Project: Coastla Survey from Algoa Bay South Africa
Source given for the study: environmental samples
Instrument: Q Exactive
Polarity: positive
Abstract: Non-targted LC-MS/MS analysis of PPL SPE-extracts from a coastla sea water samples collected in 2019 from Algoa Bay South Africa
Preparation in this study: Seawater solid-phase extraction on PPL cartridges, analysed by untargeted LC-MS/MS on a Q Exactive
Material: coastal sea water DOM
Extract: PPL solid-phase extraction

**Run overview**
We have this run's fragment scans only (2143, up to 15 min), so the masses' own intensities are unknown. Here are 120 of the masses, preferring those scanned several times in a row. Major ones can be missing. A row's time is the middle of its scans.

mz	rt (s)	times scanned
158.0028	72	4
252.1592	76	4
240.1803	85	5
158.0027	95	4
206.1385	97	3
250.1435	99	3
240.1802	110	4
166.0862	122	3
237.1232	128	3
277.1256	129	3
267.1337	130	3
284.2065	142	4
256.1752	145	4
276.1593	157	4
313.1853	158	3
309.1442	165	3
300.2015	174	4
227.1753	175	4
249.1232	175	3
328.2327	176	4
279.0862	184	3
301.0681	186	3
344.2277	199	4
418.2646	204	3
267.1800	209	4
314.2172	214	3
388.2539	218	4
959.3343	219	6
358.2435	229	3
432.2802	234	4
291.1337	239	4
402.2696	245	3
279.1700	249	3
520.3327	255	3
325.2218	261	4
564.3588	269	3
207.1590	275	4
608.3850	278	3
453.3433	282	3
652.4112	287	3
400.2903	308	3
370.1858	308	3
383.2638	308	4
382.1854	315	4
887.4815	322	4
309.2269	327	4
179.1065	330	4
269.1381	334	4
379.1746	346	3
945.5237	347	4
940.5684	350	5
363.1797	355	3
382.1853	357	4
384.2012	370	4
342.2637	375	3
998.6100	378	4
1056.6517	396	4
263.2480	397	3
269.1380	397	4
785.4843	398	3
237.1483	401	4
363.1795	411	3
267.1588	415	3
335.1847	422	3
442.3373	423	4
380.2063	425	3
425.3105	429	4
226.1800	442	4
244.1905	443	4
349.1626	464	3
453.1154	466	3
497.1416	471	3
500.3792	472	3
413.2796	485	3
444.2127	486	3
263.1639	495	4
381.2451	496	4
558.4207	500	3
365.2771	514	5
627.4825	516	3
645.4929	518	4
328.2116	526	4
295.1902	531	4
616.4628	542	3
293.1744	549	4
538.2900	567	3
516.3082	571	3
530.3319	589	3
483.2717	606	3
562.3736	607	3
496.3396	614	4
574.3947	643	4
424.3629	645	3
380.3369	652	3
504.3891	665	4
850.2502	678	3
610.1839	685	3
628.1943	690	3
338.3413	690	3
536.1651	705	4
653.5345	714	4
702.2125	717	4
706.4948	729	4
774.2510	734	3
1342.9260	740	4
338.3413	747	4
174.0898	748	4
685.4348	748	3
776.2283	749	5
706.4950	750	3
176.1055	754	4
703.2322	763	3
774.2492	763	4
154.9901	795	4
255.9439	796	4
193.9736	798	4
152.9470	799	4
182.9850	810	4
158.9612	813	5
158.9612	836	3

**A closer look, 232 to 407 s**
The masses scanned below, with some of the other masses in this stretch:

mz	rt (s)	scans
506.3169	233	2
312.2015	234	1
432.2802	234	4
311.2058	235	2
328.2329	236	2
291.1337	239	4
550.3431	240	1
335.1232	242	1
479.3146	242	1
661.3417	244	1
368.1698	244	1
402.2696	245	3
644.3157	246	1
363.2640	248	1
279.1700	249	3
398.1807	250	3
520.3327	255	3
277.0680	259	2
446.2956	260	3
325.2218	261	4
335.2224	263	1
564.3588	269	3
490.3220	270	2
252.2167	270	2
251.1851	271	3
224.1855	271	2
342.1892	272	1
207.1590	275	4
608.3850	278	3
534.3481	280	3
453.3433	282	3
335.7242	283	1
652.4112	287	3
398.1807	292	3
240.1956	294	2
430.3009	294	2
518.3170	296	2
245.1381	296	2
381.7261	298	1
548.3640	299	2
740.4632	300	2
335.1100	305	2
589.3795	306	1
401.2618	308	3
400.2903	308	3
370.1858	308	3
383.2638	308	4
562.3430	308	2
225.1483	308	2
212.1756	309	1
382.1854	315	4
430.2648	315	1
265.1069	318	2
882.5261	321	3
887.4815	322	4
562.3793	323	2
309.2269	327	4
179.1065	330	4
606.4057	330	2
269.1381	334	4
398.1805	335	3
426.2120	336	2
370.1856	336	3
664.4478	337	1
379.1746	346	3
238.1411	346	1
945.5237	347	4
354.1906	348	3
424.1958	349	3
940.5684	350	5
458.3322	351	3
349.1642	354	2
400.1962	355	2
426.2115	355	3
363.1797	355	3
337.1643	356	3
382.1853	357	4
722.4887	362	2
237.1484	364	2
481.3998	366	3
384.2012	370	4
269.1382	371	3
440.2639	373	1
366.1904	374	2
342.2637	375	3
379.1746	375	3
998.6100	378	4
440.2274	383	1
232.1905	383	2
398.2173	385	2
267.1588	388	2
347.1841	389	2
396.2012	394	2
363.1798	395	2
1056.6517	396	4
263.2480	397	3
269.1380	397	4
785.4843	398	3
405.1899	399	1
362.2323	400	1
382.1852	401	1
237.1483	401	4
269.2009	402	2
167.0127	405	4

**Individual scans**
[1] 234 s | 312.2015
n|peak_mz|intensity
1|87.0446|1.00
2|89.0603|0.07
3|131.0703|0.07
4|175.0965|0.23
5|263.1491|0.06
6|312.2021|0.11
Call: Likely formula C13H26O7 ([M+NH4]+, ion C13H30NO7+). Class: Organooxygen compounds.
Peaks:
- 87.0446: C4H7O2+
- 89.0603: C4H9O2+
- 131.0703: C6H11O3+
- 263.1491: C12H23O6+
- 312.2021: C13H30NO7+ (precursor)
Candidates for C13H26O7 [M+NH4]+, with the chance of each:
- COCCOCCOCCOCCOCCOC(C)=O, p=18%
- 2-methoxy-1,4,7,10,13,16-hexaoxacyclooctadecane, COC1COCCOCCOCCOCCOCCO1, p=7%
- COCCOCCOCCOCCOCCOCC=O, p=3%
- something else, p=72%

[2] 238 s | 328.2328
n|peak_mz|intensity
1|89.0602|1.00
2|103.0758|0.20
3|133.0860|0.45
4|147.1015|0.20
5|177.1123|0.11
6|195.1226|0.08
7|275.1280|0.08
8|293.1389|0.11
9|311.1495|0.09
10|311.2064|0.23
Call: Likely formula C14H30O7 ([M+NH4]+, ion C14H34NO7+). Class: Organooxygen compounds.
Peaks:
- 89.0602: C4H9O2+
- 103.0758: C5H11O2+
- 133.0860: C6H13O3+
- 147.1015: C7H15O3+
- 177.1123: C8H17O4+
- 195.1226: C8H19O5+ loss of C6H15NO2
- 311.2064: C14H31O7+ loss of NH3
Candidates for C14H30O7 [M+NH4]+, with the chance of each:
- OCCCOCCOCCOCCOCCOCCCO, p=10%
- OCCCOCCCOCCOCCOCCOCCO (in silico), p=5%
- CC(O)COC(C)COCCOCCOCCOCCO (in silico), p=4%
- something else, p=81%

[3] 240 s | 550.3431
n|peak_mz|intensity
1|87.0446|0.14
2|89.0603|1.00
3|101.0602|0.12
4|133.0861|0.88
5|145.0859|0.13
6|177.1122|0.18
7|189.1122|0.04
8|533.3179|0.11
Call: Tentatively OCCOCCOCCOCC(COCCOCCO)(COCCOCCO)COCCOCCO or a related isomer (C23H48O13, [M+NH4]+).
Peaks:
- 87.0446: C4H7O2+
- 89.0603: C4H9O2+
- 101.0602: C5H9O2+
- 133.0861: C6H13O3+
- 145.0859: C7H13O3+
- 177.1122: C8H17O4+
- 189.1122: C9H17O4+
- 533.3179: C23H49O13+ loss of NH3

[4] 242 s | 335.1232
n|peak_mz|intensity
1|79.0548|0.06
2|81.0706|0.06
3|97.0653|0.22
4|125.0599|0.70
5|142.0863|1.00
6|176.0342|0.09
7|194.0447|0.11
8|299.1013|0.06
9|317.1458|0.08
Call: Tentative composition C16H19N2O6+.
Peaks:
- 79.0548: C6H7+
- 81.0706: C6H9+
- 97.0653: C6H9O+
- 125.0599: C7H9O2+
- 142.0863: C7H12NO2+ loss of C9H7NO4
- 176.0342: C9H6NO3+ loss of C7H13NO3
- 194.0447: C9H8NO4+ loss of C7H11NO2

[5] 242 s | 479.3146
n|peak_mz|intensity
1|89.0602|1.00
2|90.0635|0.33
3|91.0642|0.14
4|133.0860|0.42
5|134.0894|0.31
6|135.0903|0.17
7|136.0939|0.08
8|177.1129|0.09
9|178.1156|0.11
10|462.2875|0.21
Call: Fragments with one fitting formula: 133.0860 C6H13O3+, 89.0602 C4H9O2+.

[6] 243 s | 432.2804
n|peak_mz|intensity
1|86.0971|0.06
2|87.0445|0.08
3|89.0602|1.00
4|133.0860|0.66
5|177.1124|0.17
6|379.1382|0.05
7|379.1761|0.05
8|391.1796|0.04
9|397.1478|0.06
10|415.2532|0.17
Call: Likely Nonaethylene glycol, OCCOCCOCCOCCOCCOCCOCCOCCOCCO (C18H38O10, [M+NH4]+). Class: Organooxygen compounds.
Peaks:
- 87.0445: C4H7O2+
- 89.0602: C4H9O2+ from *CCOCCO
- 133.0860: C6H13O3+ from *CCOCCOCCO
- 177.1124: C8H17O4+ from *CCOCCOCCOCCO
Candidates for C18H38O10 [M+NH4]+, with the chance of each:
- Nonaethylene glycol, OCCOCCOCCOCCOCCOCCOCCOCCOCCO, p=84%
- something else, p=16%

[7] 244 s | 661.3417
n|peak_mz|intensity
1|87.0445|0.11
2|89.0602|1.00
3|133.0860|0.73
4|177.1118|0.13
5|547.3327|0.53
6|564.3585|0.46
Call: Tentative composition C24H57N2O16S+. This ion alone may not settle the call.
Peaks:
- 87.0445: C4H7O2+
- 89.0602: C4H9O2+
- 133.0860: C6H13O3+
- 177.1118: C8H17O4+

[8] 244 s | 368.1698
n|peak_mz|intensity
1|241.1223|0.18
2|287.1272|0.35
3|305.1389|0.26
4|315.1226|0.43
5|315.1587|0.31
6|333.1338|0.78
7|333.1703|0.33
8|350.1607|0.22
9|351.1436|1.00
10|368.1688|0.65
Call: Neutral losses: NH3 to 351.1436, H2O to 350.1607, H2O + NH3 to 333.1338. Ranked ion formulas (unconfirmed): C18H26NO7+ 0.85. Under C18H26NO7+: fragments: 351.1436 C18H23O7+, 350.1607 C18H24NO6+, 333.1338 C18H21O6+, 315.1226 C18H19O5+, 305.1389 C17H21O5+, 241.1223 C16H17O2+. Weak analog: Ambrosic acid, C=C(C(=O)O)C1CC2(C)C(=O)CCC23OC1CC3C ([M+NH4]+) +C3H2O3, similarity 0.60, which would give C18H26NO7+.

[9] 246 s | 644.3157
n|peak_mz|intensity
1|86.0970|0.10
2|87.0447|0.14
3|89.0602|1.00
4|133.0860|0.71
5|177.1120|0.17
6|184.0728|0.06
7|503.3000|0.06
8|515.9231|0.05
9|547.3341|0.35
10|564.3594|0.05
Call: Tentative composition C24H54NO16S+.
Peaks:
- 87.0447: C4H7O2+
- 89.0602: C4H9O2+
- 133.0860: C6H13O3+
- 177.1120: C8H17O4+
- 547.3341: C24H51O13+ loss of H3NO3S

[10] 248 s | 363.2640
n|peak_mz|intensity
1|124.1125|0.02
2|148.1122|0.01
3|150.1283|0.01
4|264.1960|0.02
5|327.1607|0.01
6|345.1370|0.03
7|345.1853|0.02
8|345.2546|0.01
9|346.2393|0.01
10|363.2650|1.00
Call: Tentative composition C21H35N2O3+.
Peaks:
- 124.1125: C8H14N+
- 148.1122: C10H14N+
- 150.1283: C10H16N+
- 264.1960: C16H26NO2+ loss of C5H9NO
- 345.2546: C21H33N2O2+ loss of H2O
- 346.2393: C21H32NO3+ loss of NH3
- 363.2650: C21H35N2O3+ (precursor)

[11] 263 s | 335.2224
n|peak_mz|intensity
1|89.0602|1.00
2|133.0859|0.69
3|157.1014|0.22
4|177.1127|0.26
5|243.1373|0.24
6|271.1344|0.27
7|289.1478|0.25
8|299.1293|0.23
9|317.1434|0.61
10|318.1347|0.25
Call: Likely formula C20H30O4 ([M+H]+, ion C20H31O4+).
Peaks:
- 157.1014: C12H13+ loss of C8H18O4

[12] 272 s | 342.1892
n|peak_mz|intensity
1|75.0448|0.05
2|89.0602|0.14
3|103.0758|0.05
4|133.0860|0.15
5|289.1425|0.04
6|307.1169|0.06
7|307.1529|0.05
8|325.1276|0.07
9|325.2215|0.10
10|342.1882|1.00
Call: Neutral losses: H2O + NH3 to 307.1529. Fragments with one fitting formula: 133.0860 C6H13O3+, 103.0758 C5H11O2+, 89.0602 C4H9O2+, 75.0448 C3H7O2+.

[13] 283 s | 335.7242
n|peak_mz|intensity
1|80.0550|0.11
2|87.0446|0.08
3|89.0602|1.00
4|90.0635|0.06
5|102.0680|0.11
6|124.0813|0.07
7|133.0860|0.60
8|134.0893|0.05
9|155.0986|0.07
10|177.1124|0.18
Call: Fragments with one fitting formula: 133.0860 C6H13O3+, 89.0602 C4H9O2+, 87.0446 C4H7O2+.

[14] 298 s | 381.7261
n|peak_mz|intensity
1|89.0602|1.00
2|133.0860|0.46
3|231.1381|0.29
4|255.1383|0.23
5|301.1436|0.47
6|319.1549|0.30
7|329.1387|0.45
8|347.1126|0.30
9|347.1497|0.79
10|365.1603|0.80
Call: Fragments with one fitting formula: 133.0860 C6H13O3+, 89.0602 C4H9O2+.

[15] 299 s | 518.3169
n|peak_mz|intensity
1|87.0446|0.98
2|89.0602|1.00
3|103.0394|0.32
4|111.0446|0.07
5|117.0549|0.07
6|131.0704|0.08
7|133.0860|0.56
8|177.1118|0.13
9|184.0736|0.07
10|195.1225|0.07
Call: Likely formula C22H44O12 ([M+NH4]+, ion C22H48NO12+).
Peaks:
- 87.0446: C4H7O2+
- 89.0602: C4H9O2+
- 103.0394: C4H7O3+
- 111.0446: C6H7O2+
- 117.0549: C5H9O3+
- 131.0704: C6H11O3+
- 133.0860: C6H13O3+
- 177.1118: C8H17O4+
- 195.1225: C8H19O5+

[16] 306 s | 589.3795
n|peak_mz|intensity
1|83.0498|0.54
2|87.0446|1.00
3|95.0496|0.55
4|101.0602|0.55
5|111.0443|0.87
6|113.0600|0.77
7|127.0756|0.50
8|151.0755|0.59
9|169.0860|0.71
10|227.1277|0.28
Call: Fragments with one fitting formula: 127.0756 C7H11O2+, 113.0600 C6H9O2+, 111.0443 C6H7O2+, 101.0602 C5H9O2+, 95.0496 C6H7O+, 87.0446 C4H7O2+, 83.0498 C5H7O+. Ranked ion formulas (unconfirmed): C27H57O13+ 0.42.

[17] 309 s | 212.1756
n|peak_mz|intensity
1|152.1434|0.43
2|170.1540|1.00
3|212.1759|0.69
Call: Likely formula C11H21N3O ([M+H]+, ion C11H22N3O+).
Peaks:
- 152.1434: C10H18N+ loss of CH4N2O
- 170.1540: C10H20NO+ loss of CH2N2
- 212.1759: C11H22N3O+ (precursor)

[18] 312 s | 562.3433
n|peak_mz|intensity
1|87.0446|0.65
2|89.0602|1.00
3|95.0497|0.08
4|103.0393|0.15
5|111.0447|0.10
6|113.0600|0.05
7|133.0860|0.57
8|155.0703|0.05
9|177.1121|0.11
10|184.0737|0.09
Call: Likely formula C24H48O13 ([M+NH4]+, ion C24H52NO13+).
Peaks:
- 87.0446: C4H7O2+
- 89.0602: C4H9O2+
- 95.0497: C6H7O+
- 103.0393: C4H7O3+
- 111.0447: C6H7O2+
- 113.0600: C6H9O2+
- 133.0860: C6H13O3+
- 155.0703: C8H11O3+
- 177.1121: C8H17O4+
Candidates for C24H48O13 [M+NH4]+, with the chance of each:
- COC(=O)CCOCCOCCOCCOCCOCCOCCOCCOCCOCCOCCO, p=40%
- O=C(O)CCCOCCOCCOCCOCCOCCOCCOCCOCCOCCOCCO (in silico), p=4%
- something else, p=56%

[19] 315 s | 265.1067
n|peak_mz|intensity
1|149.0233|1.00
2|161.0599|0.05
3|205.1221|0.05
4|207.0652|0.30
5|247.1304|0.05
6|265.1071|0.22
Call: Likely formula C14H16O5 ([M+H]+, ion C14H17O5+).
Peaks:
- 149.0233: C8H5O3+ loss of C6H12O2
- 161.0599: C10H9O2+ loss of C4H8O3
- 207.0652: C11H11O4+ loss of C3H6O
- 265.1071: C14H17O5+ (precursor)

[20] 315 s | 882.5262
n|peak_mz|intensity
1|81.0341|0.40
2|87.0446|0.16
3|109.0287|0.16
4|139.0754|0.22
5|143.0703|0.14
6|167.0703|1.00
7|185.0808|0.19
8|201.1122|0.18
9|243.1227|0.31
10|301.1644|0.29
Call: Fragments with one fitting formula: 143.0703 C7H11O3+, 109.0287 C6H5O2+, 87.0446 C4H7O2+, 81.0341 C5H5O+.

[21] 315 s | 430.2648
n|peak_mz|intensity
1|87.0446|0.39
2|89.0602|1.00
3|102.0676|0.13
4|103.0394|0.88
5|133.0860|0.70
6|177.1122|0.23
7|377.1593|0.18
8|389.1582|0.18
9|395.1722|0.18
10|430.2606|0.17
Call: Likely formula C18H36O10 ([M+NH4]+, ion C18H40NO10+).
Peaks:
- 87.0446: C4H7O2+
- 89.0602: C4H9O2+
- 103.0394: C4H7O3+
- 133.0860: C6H13O3+
- 177.1122: C8H17O4+
Candidates for C18H36O10 [M+NH4]+, with the chance of each:
- CCOC(=O)COCCOCCOCCOCCOCCOCCOCCO, p=6%
- COC(=O)CCOCCOCCOCCOCCOCCOCCOCCO, p=6%
- something else, p=88%

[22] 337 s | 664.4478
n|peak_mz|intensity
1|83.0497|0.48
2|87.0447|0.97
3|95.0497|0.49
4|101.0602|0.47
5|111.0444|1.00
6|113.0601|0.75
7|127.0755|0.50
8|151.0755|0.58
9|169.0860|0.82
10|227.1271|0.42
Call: Fragments with one fitting formula: 127.0755 C7H11O2+, 113.0601 C6H9O2+, 111.0444 C6H7O2+, 101.0602 C5H9O2+, 95.0497 C6H7O+, 87.0447 C4H7O2+, 83.0497 C5H7O+.

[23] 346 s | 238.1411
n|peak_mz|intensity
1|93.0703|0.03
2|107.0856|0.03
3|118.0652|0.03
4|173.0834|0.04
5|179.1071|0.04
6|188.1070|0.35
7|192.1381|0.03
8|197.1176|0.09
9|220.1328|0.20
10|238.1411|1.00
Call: Ion formula C11H21NNaO3+; adduct and structure open. This ion alone may not settle the call.

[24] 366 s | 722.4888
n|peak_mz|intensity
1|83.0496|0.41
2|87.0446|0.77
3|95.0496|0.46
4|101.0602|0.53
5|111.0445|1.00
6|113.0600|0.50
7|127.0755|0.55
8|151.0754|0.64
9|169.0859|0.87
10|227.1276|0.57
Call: Fragments with one fitting formula: 127.0755 C7H11O2+, 113.0600 C6H9O2+, 111.0445 C6H7O2+, 101.0602 C5H9O2+, 95.0496 C6H7O+, 87.0446 C4H7O2+, 83.0496 C5H7O+. Ranked ion formulas (unconfirmed): C46H64N3O4+ 0.20.

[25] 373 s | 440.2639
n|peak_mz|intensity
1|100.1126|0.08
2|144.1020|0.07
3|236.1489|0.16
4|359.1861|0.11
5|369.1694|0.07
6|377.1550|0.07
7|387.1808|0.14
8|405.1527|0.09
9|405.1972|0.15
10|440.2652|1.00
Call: Tentative composition C23H38NO7+.
Peaks:
- 100.1126: C6H14N+
- 144.1020: C7H14NO2+
- 236.1489: C10H22NO5+
- 359.1861: C21H27O5+
- 440.2652: C23H38NO7+ (precursor)

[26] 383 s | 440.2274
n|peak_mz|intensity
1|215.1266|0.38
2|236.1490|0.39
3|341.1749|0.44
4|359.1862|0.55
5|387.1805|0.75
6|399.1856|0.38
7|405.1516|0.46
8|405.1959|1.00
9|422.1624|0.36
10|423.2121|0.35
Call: Ion formula C22H34NO8+; adduct and structure open.
Peaks:
- 236.1490: C10H22NO5+
- 341.1749: C21H25O4+
- 359.1862: C21H27O5+
- 387.1805: C22H27O6+ loss of 2 H2O + NH3

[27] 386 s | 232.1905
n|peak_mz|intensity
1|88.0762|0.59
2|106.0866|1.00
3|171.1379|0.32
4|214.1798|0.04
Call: Likely N,N-bis(2-hydroxyethyl)octanamide, CCCCCCCC(=O)N(CCO)CCO (C12H25NO3, [M+H]+). Class: Fatty Acyls.
Peaks:
- 88.0762: C4H10NO+ loss of C8H16O2
- 106.0866: C4H12NO2+ from *N(CCO)CCO
- 171.1379: C10H19O2+ loss of C2H7NO
- 214.1798: C12H24NO2+ loss of H2O
Candidates for C12H25NO3 [M+H]+, with the chance of each:
- N,N-bis(2-hydroxyethyl)octanamide, CCCCCCCC(=O)N(CCO)CCO, p=78%
- something else, p=22%

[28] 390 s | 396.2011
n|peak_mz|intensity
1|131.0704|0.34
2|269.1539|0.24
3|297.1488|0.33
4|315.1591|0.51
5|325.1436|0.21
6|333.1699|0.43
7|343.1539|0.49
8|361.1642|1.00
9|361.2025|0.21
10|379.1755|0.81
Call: Likely formula C20H26O7 ([M+NH4]+, ion C20H30NO7+).
Peaks:
- 131.0704: C6H11O3+
- 269.1539: C18H21O2+
- 297.1488: C19H21O3+
- 315.1591: C19H23O4+
- 325.1436: C20H21O4+
- 333.1699: C19H25O5+ loss of CH5NO2
- 343.1539: C20H23O5+ loss of 2 H2O + NH3
- 379.1755: C20H27O7+ loss of NH3

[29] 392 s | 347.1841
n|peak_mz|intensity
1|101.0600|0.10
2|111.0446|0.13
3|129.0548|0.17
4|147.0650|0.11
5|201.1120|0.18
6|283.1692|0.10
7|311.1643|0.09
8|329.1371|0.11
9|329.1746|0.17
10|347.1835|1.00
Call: Neutral losses: H2O to 329.1746, 2 H2O to 311.1643, CH2O2 + H2O to 283.1692. Ranked ion formulas (unconfirmed): C20H27O5+ 0.88. Under C20H27O5+: peaks explained: 329.1746 C20H25O4+, 311.1643 C20H23O3+, 283.1692 C19H23O2+, 201.1120 C10H17O4+, 147.0650 C6H11O4+, 129.0548 C6H9O3+, 111.0446 C6H7O2+, 101.0600 C5H9O2+.

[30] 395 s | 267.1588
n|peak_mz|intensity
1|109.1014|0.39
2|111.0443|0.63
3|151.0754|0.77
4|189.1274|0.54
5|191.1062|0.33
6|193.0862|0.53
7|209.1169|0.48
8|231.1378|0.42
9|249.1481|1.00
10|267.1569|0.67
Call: Neutral losses: H2O to 249.1481, 2 H2O to 231.1378. Fragments with one fitting formula: 111.0443 C6H7O2+, 109.1014 C8H13+.

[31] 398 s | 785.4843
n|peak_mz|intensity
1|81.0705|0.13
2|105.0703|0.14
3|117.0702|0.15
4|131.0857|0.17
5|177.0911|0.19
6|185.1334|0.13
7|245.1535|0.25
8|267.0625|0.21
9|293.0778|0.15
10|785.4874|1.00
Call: Fragments with one fitting formula: 131.0857 C10H11+, 117.0702 C9H9+, 105.0703 C8H9+, 81.0705 C6H9+.

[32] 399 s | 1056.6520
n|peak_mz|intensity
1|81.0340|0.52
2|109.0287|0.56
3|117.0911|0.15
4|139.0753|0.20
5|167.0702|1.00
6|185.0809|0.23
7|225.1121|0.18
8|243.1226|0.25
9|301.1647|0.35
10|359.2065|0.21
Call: Fragments with one fitting formula: 117.0911 C6H13O2+, 109.0287 C6H5O2+, 81.0340 C5H5O+.

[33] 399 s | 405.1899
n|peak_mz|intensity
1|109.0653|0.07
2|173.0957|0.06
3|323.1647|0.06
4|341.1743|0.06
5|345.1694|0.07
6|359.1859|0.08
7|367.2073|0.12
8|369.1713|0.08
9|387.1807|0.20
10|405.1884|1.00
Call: Neutral losses: H2O to 387.1807, 2 H2O to 369.1713, CH2O2 to 359.1859, C2H4O2 to 345.1694. Fragments with one fitting formula: 109.0653 C7H9O+.

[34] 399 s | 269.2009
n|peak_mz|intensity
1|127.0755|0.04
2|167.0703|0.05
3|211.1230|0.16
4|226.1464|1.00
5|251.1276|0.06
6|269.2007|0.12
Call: Ranked ion formulas (unconfirmed): C18H25N2+ 0.83. The first would be C18H24N2 as [M+H]+.

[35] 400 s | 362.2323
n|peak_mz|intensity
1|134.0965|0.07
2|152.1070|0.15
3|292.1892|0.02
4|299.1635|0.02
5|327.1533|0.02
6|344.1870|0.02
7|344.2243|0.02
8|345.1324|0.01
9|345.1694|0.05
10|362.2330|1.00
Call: Ion formula C21H32NO4+; adduct and structure open.
Peaks:
- 134.0965: C9H12N+
- 152.1070: C9H14NO+
- 362.2330: C21H32NO4+ (precursor)

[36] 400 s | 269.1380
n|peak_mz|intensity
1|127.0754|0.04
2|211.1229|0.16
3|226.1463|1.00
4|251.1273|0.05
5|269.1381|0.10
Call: Ion formula C14H21O5+; adduct and structure open. A better scan would help confirm this. Some main peaks are unassigned, so the spectrum may be mixed.

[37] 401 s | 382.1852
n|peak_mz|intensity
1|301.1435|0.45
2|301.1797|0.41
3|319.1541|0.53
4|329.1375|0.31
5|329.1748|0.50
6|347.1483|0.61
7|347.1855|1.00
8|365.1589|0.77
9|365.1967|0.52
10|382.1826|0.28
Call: Likely formula C19H24O7 ([M+NH4]+, ion C19H28NO7+).
Peaks:
- 301.1435: C18H21O4+
- 319.1541: C18H23O5+ loss of CH5NO2
- 382.1826: C19H28NO7+ (precursor)

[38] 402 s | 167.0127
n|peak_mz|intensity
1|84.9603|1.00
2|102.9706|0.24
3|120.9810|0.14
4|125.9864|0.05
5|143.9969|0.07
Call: Likely inorganic or metal-containing ion.

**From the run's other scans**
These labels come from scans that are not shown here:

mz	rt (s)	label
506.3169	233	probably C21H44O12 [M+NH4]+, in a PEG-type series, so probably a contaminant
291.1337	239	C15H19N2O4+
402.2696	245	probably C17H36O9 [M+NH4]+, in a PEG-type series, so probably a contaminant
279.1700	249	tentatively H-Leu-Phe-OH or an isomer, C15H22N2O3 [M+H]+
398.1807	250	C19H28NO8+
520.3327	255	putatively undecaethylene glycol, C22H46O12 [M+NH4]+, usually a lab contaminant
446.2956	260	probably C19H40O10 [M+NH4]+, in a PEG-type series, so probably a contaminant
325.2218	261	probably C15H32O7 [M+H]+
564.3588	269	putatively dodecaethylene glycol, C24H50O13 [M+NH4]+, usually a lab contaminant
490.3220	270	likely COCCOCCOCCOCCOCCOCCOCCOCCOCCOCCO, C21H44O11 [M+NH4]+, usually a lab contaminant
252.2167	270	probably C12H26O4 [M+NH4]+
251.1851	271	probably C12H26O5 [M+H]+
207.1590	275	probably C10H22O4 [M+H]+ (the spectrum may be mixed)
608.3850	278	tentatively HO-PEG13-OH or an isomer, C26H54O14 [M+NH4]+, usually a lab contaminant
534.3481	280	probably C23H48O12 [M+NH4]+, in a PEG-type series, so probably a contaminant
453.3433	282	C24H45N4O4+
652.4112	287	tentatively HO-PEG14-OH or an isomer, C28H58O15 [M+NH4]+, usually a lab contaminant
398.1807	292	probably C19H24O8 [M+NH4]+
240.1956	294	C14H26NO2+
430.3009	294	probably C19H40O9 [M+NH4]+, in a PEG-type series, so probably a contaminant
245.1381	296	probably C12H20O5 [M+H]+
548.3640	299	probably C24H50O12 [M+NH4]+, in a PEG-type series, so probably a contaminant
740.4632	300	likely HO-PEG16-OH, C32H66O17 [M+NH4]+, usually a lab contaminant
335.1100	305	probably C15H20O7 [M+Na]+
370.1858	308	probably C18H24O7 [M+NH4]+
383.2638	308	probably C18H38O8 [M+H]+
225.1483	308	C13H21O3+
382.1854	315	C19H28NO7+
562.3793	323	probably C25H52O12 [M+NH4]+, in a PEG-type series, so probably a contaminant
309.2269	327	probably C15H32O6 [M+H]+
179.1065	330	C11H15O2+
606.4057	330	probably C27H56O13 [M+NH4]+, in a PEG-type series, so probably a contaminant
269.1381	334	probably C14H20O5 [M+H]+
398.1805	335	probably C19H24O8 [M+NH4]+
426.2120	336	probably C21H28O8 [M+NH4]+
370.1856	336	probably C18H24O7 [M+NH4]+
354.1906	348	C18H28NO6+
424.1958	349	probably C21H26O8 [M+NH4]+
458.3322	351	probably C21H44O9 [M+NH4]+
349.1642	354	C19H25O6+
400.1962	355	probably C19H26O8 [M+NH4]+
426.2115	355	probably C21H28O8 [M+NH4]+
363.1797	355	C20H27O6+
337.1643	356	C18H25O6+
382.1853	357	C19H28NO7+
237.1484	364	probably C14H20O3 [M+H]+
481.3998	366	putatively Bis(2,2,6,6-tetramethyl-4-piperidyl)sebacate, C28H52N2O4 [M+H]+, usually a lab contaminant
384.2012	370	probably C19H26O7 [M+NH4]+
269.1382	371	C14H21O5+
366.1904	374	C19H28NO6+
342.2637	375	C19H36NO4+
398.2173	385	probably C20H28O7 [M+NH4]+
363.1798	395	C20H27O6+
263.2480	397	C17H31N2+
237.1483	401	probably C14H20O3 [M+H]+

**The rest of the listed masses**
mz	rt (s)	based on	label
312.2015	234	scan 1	probably C13H26O7 [M+NH4]+
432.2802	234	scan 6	likely Nonaethylene glycol, C18H38O10 [M+NH4]+, usually a lab contaminant
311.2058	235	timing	probably [M+H]+ of the molecule that gives 328.2329 (C14H30O7), in a PEG-type series, so probably a contaminant
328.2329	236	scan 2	probably C14H30O7 [M+NH4]+, in a PEG-type series, so probably a contaminant
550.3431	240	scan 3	tentatively OCCOCCOCCOCC(COCCOCCO)(COCCOCCO)COCCOCCO or an isomer, C23H48O13 [M+NH4]+, usually a lab contaminant
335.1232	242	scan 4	tentatively C16H19N2O6+
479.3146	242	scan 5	unknown
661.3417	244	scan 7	tentatively C24H57N2O16S+
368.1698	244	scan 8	unknown
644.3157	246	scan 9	tentatively C24H54NO16S+, in a PEG-type series, so probably a contaminant
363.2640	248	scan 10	tentatively C21H35N2O3+
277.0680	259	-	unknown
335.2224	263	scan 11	probably C20H30O4 [M+H]+, in a PEG-type series, so probably a contaminant
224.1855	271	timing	probably [M+NH4]+ of the molecule that gives 207.1590 (C10H22O4)
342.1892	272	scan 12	unknown
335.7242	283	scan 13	unknown
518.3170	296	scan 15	probably C22H44O12 [M+NH4]+, in a PEG-type series, so probably a contaminant
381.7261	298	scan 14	unknown
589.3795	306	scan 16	unknown
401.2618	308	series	probably an ethoxylated polymer, in a series 44.026 Da apart in neutral mass
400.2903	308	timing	probably [M+NH4]+ of the molecule that gives 383.2638 (C18H38O8)
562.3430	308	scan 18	probably C24H48O13 [M+NH4]+, in a PEG-type series, so probably a contaminant
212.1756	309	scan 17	probably C11H21N3O [M+H]+
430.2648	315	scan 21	probably C18H36O10 [M+NH4]+, in a PEG-type series, so probably a contaminant
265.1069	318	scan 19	probably C14H16O5 [M+H]+
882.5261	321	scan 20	unknown
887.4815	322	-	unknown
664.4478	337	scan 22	unknown
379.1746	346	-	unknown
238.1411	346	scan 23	probably C11H21NNaO3+
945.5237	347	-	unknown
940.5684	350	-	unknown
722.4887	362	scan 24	unknown
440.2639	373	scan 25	tentatively C23H38NO7+
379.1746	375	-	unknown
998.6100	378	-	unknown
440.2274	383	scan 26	C22H34NO8+
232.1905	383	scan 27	likely N,N-bis(2-hydroxyethyl)octanamide, C12H25NO3 [M+H]+, usually a lab contaminant
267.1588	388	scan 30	unknown
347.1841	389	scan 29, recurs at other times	unknown (perhaps background, or a peak's tail)
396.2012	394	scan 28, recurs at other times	probably C20H26O7 [M+NH4]+ (perhaps background, or a peak's tail)
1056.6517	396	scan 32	unknown
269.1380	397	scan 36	probably C14H21O5+ (the spectrum may be mixed)
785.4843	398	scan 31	unknown
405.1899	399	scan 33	unknown
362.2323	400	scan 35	C21H32NO4+
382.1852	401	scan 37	probably C19H24O7 [M+NH4]+
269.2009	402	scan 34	unknown
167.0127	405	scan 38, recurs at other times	probably an inorganic or metal-containing ion (perhaps background, or a peak's tail)

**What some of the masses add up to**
- At 236 s, 2 masses probably come from one molecule, C14H30O7, in a PEG-type series, so probably a contaminant: 328.2329 [M+NH4]+ and 311.2058 [M+H]+.
- At 275 s, 2 masses probably come from one molecule, C10H22O4: 207.1590 [M+H]+ and 224.1855 [M+NH4]+.
- At 308 s, 2 masses probably come from one molecule, C18H38O8: 383.2638 [M+H]+ and 400.2903 [M+NH4]+.